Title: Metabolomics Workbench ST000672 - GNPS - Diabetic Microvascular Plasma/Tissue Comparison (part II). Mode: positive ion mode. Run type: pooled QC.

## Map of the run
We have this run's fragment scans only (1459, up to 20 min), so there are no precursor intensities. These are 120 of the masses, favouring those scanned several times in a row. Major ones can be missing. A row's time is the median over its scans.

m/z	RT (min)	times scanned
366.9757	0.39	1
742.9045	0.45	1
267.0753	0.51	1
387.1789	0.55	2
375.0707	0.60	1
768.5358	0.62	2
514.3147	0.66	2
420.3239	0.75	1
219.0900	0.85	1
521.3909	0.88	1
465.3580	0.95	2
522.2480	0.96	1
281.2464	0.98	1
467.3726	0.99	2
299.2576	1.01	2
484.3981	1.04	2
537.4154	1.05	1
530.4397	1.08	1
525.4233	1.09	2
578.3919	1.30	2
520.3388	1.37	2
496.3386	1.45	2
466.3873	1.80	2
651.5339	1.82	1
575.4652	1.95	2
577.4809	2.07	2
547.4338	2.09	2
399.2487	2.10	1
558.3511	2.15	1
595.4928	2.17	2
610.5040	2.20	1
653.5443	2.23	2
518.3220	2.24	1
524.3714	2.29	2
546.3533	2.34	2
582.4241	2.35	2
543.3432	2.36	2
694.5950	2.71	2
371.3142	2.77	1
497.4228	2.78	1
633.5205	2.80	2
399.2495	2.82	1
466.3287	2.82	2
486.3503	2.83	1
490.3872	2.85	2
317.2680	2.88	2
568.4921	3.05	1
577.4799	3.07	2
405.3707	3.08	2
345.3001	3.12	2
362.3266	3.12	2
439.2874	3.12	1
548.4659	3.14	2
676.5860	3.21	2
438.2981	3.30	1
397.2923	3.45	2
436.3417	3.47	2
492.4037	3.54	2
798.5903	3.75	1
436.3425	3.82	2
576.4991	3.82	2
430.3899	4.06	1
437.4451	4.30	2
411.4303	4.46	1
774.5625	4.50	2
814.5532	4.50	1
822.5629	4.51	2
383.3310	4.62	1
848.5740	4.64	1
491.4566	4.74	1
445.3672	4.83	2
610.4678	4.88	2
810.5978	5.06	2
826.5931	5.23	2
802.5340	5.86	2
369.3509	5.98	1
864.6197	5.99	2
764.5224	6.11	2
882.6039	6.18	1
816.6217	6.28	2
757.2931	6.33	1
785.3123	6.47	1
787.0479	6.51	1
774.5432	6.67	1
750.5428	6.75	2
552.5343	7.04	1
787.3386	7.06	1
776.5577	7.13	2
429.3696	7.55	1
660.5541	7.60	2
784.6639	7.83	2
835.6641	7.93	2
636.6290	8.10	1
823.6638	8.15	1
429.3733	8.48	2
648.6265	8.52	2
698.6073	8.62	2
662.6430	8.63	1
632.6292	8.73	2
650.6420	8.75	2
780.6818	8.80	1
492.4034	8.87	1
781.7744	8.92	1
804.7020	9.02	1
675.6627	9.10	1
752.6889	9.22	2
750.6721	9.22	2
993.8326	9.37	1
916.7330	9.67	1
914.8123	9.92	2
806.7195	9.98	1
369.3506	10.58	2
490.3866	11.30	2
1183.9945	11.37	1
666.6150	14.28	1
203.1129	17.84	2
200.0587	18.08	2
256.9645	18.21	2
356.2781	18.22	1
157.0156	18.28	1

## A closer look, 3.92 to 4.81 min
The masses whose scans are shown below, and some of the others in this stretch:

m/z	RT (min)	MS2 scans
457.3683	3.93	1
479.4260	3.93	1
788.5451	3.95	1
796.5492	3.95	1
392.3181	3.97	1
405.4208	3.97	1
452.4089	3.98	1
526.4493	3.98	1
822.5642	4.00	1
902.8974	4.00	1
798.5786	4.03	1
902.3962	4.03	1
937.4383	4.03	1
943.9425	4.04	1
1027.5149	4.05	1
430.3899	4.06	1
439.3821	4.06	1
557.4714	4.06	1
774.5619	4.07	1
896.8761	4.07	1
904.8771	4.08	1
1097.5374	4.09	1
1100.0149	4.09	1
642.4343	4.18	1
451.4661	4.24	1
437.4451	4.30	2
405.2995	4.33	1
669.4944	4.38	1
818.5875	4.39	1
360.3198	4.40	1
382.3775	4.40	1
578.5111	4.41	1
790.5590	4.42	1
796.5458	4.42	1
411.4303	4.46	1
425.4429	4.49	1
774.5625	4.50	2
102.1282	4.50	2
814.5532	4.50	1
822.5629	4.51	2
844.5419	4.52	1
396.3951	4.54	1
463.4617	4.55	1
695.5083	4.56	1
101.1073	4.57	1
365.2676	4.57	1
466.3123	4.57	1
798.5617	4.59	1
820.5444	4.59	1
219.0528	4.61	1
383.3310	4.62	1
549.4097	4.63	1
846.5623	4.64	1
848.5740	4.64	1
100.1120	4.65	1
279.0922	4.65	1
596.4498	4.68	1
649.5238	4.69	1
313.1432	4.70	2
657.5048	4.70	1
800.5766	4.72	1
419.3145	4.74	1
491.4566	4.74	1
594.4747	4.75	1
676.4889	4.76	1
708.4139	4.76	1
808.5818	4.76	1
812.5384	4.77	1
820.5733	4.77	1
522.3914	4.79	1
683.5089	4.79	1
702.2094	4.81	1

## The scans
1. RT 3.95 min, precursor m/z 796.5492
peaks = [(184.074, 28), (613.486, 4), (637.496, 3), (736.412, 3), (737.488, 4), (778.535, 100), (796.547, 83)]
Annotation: Ion C44H79NO9P+, likely [M+H]+ of C44H78NO9P; structure open. Estimated probability 0.75.
Peak assignments: m/z 796.547 precursor; m/z 778.535 C44H77NO8P+ (loss of H2O); m/z 613.486 C39H65O5+ (loss of C5H14NO4P); m/z 184.074 C5H15NO4P+

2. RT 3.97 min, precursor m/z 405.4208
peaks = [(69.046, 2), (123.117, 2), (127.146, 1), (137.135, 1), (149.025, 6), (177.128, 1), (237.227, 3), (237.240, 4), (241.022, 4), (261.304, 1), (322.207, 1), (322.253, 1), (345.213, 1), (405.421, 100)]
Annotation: Low-mass fragments fit 123.117 C9H15+, 69.046 C3H5N2+.

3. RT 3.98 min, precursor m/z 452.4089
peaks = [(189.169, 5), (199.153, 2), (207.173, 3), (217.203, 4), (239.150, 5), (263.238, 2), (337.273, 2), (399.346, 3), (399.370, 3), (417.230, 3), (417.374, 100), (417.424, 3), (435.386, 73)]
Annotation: Ion C28H54NO3+, likely [M+NH4]+ of C28H50O3; structure open. Estimated probability 0.75.
Peak assignments: m/z 435.386 C28H51O3+ (loss of NH3); m/z 417.374 C28H49O2+ (loss of H2O + NH3)
Candidates for C28H50O3 [M+NH4]+, with the chance of each: 15-(5-nonylfuran-2-yl)pentadecanoic acid, CCCCCCCCCc1ccc(CCCCCCCCCCCCCCC(=O)O)o1: 0.40; something else: 0.60

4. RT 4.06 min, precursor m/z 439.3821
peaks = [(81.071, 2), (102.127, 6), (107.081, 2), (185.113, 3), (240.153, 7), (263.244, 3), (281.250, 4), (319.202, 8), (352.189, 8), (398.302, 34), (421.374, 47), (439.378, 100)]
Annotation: Mass differences fit H2O to 421.374. Low-mass fragments fit 102.127 C6H16N+.

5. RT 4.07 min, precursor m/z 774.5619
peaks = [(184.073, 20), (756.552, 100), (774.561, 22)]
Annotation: Probably PC 34:2;O, C42H80NO9P, as [M+H]+. Estimated probability 0.75.
Peak assignments: m/z 774.561 precursor; m/z 756.552 C42H79NO8P+ (loss of H2O); m/z 184.073 C5H15NO4P+

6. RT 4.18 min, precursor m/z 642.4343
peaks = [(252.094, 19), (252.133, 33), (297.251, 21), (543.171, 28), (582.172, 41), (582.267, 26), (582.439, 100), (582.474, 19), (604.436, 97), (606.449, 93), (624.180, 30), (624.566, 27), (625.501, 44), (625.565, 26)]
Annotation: Unknown.

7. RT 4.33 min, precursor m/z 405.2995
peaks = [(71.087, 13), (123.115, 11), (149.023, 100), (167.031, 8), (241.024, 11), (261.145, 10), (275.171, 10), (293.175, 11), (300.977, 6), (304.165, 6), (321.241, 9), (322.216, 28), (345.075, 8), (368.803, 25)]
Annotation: Ion C25H41O4+, likely [M+H]+ of C25H40O4; structure open. This scan alone may not settle the call. Estimated probability 0.81.
Peak assignments: m/z 322.216 C19H30O4+•; m/z 293.175 C17H25O4+ (loss of C8H16); m/z 149.023 C8H5O3+

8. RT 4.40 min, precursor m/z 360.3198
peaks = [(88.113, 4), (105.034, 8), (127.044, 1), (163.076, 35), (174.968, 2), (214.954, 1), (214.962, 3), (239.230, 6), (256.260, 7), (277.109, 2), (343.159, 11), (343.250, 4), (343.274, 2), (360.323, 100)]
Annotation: Ion formula probably C22H43NNaO+. Another ion of the same compound would help confirm this.

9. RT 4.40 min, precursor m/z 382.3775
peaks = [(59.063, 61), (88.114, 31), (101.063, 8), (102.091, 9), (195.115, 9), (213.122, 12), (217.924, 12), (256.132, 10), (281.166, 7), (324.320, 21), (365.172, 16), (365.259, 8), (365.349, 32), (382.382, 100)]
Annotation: Ion formula probably C23H48N3O+. This scan alone may not settle the call.

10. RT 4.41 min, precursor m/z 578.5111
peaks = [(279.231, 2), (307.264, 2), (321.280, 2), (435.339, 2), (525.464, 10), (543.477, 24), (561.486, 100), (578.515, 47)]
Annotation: Ion C36H68NO4+, likely [M+NH4]+ of C36H64O4; structure open. Estimated probability 0.87.
Peak assignments: m/z 578.515 precursor; m/z 561.486 C36H65O4+ (loss of NH3); m/z 543.477 C36H63O3+ (loss of H2O + NH3); m/z 525.464 C36H61O2+ (loss of 2 H2O + NH3)

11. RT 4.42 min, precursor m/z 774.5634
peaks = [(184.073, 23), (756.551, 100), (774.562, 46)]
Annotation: Probably PC 34:2;O, C42H80NO9P, as [M+H]+. Estimated probability 0.75.
Peak assignments: m/z 774.562 precursor; m/z 756.551 C42H79NO8P+ (loss of H2O); m/z 184.073 C5H15NO4P+

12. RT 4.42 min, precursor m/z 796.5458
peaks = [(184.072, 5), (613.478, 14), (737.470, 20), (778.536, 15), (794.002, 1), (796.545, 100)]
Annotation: Appears at about the same time as scan 11, and together they fit one molecule, C42H80NO9P, as [M+H]+ there and [M+Na]+ here. Tentatively the lipid PC 34:2;O (C42H80NO9P, [M+Na]+). Another ion of the same compound would help confirm this. Estimated probability 0.70.
Peak assignments: m/z 796.545 precursor; m/z 778.536 C42H78NNaO8P+ (loss of H2O); m/z 737.470 C39H71NaO9P+ (loss of C3H9N)

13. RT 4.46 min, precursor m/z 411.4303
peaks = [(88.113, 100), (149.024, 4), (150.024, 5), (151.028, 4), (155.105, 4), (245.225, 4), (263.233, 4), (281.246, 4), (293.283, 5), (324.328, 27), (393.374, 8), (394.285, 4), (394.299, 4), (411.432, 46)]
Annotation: Ion C26H55N2O+, likely [M]+ of C26H55N2O; structure open. Estimated probability 0.73.
Peak assignments: m/z 411.432 precursor; m/z 324.328 C21H42NO+ (loss of C5H13N); m/z 88.113 C5H14N+
Candidates for C26H55N2O [M]+, with the chance of each: dimethyl-[3-(octadecanoylamino)propyl]-propylazanium, CCCCCCCCCCCCCCCCCC(=O)NCCC[N+](C)(C)CCC: 0.36; diethyl-methyl-[3-(octadecanoylamino)propyl]azanium, CCCCCCCCCCCCCCCCCC(=O)NCCC[N+](C)(CC)CC: 0.16; CCCCCCCCCCCCCCCCCC(=O)NC(CC)[N+](C)(C)CCC (in silico): 0.04; something else: 0.44

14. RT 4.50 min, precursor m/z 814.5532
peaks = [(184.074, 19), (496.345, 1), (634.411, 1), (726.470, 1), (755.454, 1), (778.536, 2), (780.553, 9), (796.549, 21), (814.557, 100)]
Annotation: Ion formula probably C44H81NO10P+. Estimated probability 0.83.
Peak assignments: m/z 814.557 precursor; m/z 796.549 C44H79NO9P+ (loss of H2O); m/z 778.536 C44H77NO8P+ (loss of 2 H2O); m/z 726.470 C39H69NO9P+ (loss of C5H12O); m/z 184.074 C5H15NO4P+

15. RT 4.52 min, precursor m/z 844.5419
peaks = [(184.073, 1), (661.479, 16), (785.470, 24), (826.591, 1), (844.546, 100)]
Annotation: Probably PC 38:6;O, C46H80NO9P, as [M+Na]+. Estimated probability 0.79.
Peak assignments: m/z 844.546 precursor; m/z 785.470 C43H71NaO9P+ (loss of C3H9N)

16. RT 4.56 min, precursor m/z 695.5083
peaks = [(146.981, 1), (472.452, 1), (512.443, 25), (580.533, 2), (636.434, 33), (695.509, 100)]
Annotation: [M+Na]+ of SM 32:2;O2, C37H73N2O6P. Estimated probability 0.96.
Peak assignments: m/z 695.509 precursor; m/z 636.434 C34H64NNaO6P+ (loss of C3H9N); m/z 512.443 C32H59NNaO2+ (loss of C5H14NO4P)

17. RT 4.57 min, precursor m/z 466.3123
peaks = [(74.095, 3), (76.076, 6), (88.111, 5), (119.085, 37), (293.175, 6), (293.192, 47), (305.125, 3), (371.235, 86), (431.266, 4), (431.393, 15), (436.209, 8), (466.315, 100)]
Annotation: Low-mass fragments fit 88.111 C5H14N+, 76.076 C3H10NO+.

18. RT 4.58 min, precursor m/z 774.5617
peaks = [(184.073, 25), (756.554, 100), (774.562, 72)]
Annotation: Probably PC 34:2;O, C42H80NO9P, as [M+H]+. Estimated probability 0.75.
Peak assignments: m/z 774.562 precursor; m/z 756.554 C42H79NO8P+ (loss of H2O); m/z 184.073 C5H15NO4P+

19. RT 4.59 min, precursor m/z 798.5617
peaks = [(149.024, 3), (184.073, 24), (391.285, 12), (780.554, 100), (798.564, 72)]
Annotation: Ion C44H81NO9P+, likely [M+H]+ of C44H80NO9P; structure open. Estimated probability 0.91. Class: Glycerophospholipids.
Peak assignments: m/z 798.564 precursor; m/z 780.554 C44H79NO8P+ (loss of H2O); m/z 391.285 C24H39O4+; m/z 184.073 C5H15NO4P+

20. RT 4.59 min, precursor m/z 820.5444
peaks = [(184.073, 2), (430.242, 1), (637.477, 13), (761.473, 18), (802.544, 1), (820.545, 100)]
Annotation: Appears at about the same time as scan 19, and together they fit one molecule, C44H80NO9P, as [M+H]+ there and [M+Na]+ here. The ion is then C44H80NNaO9P+.
Peak assignments: m/z 820.545 precursor; m/z 761.473 C41H71NaO9P+ (loss of C3H9N)

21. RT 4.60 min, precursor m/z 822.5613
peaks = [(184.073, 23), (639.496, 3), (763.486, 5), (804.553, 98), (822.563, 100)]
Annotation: Appears at about the same time as scan 15, and together they fit one molecule, C46H80NO9P, as [M+Na]+ there and [M+H]+ here. Probably PC 38:6;O, C46H80NO9P, as [M+H]+. Estimated probability 0.83.
Peak assignments: m/z 822.563 precursor; m/z 804.553 C46H79NO8P+ (loss of H2O); m/z 184.073 C5H15NO4P+

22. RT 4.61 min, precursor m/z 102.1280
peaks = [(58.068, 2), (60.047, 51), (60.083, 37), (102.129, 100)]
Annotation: Ion formula probably C6H16N+. May be an in-source fragment.

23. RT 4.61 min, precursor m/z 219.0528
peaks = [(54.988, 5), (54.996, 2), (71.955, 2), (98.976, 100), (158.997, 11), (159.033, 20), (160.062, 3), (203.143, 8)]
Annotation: Reads as metal adduct ion. Estimated probability 0.60.

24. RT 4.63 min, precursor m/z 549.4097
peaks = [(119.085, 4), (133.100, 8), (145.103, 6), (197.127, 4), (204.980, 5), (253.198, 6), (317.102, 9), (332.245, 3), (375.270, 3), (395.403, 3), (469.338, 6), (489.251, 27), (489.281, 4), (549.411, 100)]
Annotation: Low-mass fragments fit 119.085 C9H11+.

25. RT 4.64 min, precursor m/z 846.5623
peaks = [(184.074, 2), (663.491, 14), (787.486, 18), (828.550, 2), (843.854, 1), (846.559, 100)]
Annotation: [M+Na]+ of PC 38:5;O, C46H82NO9P. Estimated probability 0.93.
Peak assignments: m/z 846.559 precursor; m/z 828.550 C46H80NNaO8P+ (loss of H2O); m/z 787.486 C43H73NaO9P+ (loss of C3H9N)

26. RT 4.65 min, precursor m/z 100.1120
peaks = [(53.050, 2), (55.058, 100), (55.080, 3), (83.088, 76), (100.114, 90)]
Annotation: Ion formula C6H14N+; adduct and structure open.

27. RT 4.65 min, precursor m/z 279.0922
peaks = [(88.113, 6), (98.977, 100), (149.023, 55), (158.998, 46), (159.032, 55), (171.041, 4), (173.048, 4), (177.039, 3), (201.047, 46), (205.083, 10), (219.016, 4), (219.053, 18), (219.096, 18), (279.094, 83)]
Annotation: Ion formula C18H16OP+; adduct and structure open. Much of the strong signal is not assigned to this ion.

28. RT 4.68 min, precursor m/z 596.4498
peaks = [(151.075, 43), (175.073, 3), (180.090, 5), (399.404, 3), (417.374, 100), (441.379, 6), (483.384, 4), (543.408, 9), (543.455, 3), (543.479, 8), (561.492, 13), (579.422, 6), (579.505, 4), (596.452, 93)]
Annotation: Ion C34H62NO7+, likely [M+NH4]+ of C34H58O7; structure open. Estimated probability 0.96.
Peak assignments: m/z 596.452 precursor; m/z 543.408 C34H55O5+ (loss of 2 H2O + NH3); m/z 483.384 C32H51O3+; m/z 417.374 C28H49O2+ (loss of C6H13NO5); m/z 151.075 C9H11O2+
Candidates for C34H58O7 [M+NH4]+, with the chance of each: Cc1c(OC2OC(CO)C(O)C(O)C2O)cc2c(c1C)OC(C)(CCCC(C)CCCC(C)CCCC(C)C)CC2 (in silico): 0.08; Cc1c(C)c2c(c(C3OC(CO)C(O)C(O)C3O)c1O)CCC(C)(CCCC(C)CCCC(C)CCCC(C)C)O2: 0.05; something else: 0.87

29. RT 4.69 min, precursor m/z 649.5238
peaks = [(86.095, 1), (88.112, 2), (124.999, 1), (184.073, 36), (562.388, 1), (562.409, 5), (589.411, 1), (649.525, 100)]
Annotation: sphingomyelin; SM 30:0;O2; C35H73N2O6P; [M+H]+. Only the total of carbons and double bonds is known.
Peak assignments: m/z 649.525 precursor; m/z 184.073 C5H15NO4P+; m/z 88.112 C5H14N+

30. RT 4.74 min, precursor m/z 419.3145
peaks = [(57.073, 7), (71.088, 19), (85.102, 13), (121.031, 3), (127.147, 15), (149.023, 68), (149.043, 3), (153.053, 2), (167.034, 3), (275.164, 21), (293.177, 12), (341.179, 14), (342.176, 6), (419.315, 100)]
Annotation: Ion formula probably C26H43O4+. Another ion of the same compound would help confirm this. Estimated probability 0.59.
Peak assignments: m/z 419.315 precursor; m/z 293.177 C17H25O4+ (loss of C9H18); m/z 275.164 C17H23O3+ (loss of C9H20O); m/z 167.034 C8H7O4+; m/z 149.023 C8H5O3+; m/z 85.102 C6H13+

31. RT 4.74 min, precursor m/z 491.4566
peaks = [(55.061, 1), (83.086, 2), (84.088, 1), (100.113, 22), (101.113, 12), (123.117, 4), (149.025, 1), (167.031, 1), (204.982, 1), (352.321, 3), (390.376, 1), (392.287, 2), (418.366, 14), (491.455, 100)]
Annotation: Low-mass fragments fit 123.117 C9H15+, 100.113 C6H14N+, 83.086 C6H11+.

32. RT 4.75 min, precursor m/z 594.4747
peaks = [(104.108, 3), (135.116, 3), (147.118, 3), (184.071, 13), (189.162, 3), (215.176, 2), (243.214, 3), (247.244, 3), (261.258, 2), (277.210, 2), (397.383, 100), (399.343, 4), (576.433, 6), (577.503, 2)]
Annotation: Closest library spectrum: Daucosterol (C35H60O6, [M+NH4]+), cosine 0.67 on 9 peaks; too weak to name it.

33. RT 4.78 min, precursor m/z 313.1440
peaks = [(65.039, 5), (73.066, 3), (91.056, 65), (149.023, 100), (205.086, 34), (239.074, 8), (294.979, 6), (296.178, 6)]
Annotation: [M+H]+ of C19H20O4; probably Benzyl butyl phthalate, CCCCOC(=O)c1ccccc1C(=O)OCc1ccccc1 or a near isomer. Estimated probability 0.81.
Peak assignments: m/z 205.086 C12H13O3+ (loss of C7H8O); m/z 149.023 C8H5O3+ (loss of C11H16O); m/z 65.039 C5H5+
Candidates for C19H20O4 [M+H]+, with the chance of each: Benzyl butyl phthalate, CCCCOC(=O)c1ccccc1C(=O)OCc1ccccc1: 0.45; something else: 0.55

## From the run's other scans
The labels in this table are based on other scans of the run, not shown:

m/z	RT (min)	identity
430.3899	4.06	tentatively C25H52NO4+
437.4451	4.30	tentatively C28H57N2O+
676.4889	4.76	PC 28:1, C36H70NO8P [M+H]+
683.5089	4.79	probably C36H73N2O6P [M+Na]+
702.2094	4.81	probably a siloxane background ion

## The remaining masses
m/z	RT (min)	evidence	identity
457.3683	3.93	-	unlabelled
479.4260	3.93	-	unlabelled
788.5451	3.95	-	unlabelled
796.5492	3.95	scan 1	probably C44H78NO9P [M+H]+
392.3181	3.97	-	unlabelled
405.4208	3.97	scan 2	unlabelled
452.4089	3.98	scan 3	probably C28H50O3 [M+NH4]+
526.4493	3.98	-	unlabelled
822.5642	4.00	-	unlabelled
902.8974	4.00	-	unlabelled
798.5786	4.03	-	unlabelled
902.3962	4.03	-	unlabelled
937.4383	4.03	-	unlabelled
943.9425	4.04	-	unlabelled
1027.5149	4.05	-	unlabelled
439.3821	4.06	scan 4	unlabelled
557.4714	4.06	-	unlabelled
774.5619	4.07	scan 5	likely PC 34:2;O, C42H80NO9P [M+H]+
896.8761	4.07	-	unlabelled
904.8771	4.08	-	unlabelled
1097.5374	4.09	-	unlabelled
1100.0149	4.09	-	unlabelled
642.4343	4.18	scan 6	unlabelled
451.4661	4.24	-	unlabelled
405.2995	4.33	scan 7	probably C25H40O4 [M+H]+
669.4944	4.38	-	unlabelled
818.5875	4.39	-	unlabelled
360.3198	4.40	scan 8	tentatively C22H43NNaO+
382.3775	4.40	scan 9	tentatively C23H48N3O+
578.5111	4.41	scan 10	probably C36H64O4 [M+NH4]+
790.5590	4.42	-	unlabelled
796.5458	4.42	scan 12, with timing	probably [M+Na]+ of the molecule that gives 774.5625 (likely PC 34:2;O)
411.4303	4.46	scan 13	probably C26H55N2O [M]+
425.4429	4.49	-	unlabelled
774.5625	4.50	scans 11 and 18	likely PC 34:2;O, C42H80NO9P [M+H]+
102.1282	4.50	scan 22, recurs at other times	tentatively C6H16N+ (perhaps background, or a peak's tail)
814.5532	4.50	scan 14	tentatively C44H81NO10P+
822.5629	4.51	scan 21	likely PC 38:6;O, C46H80NO9P [M+H]+
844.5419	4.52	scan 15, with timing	probably [M+Na]+ of the molecule that gives 822.5629 (likely PC 38:6;O)
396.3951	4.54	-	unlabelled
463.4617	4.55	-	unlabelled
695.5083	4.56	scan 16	SM 32:2;O2, C37H73N2O6P [M+Na]+
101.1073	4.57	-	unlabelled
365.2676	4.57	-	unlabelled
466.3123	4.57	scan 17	unlabelled
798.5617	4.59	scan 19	probably C44H80NO9P [M+H]+
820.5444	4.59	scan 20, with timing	probably [M+Na]+ of the molecule that gives 798.5617 (C44H80NO9P)
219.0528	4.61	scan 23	probably a metal adduct ion
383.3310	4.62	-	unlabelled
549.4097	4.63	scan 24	unlabelled
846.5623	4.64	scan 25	PC 38:5;O, C46H82NO9P [M+Na]+
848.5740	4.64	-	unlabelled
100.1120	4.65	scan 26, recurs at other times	probably C6H14N+ (perhaps background, or a peak's tail)
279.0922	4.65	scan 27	probably C18H16OP+ (the spectrum may be mixed)
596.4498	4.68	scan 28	probably C34H58O7 [M+NH4]+
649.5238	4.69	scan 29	SM 30:0;O2, C35H73N2O6P [M+H]+
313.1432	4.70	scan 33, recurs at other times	likely Benzyl butyl phthalate or an isomer, C19H20O4 [M+H]+, usually a lab contaminant (perhaps background, or a peak's tail)
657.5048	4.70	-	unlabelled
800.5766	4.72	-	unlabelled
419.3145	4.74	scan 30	tentatively C26H43O4+
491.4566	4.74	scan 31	unlabelled
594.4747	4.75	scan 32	unlabelled
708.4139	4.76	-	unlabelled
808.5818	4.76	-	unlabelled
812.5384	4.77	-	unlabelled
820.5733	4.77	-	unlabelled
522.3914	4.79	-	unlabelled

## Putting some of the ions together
- At 4.50 min, 2 masses probably come from one molecule, likely PC 34:2;O (C42H80NO9P): 774.5625 [M+H]+ and 796.5458 [M+Na]+.
- At 4.51 min, 2 masses probably come from one molecule, likely PC 38:6;O (C46H80NO9P): 822.5629 [M+H]+ and 844.5419 [M+Na]+.
- At 4.59 min, 2 masses probably come from one molecule, C44H80NO9P: 798.5617 [M+H]+ and 820.5444 [M+Na]+.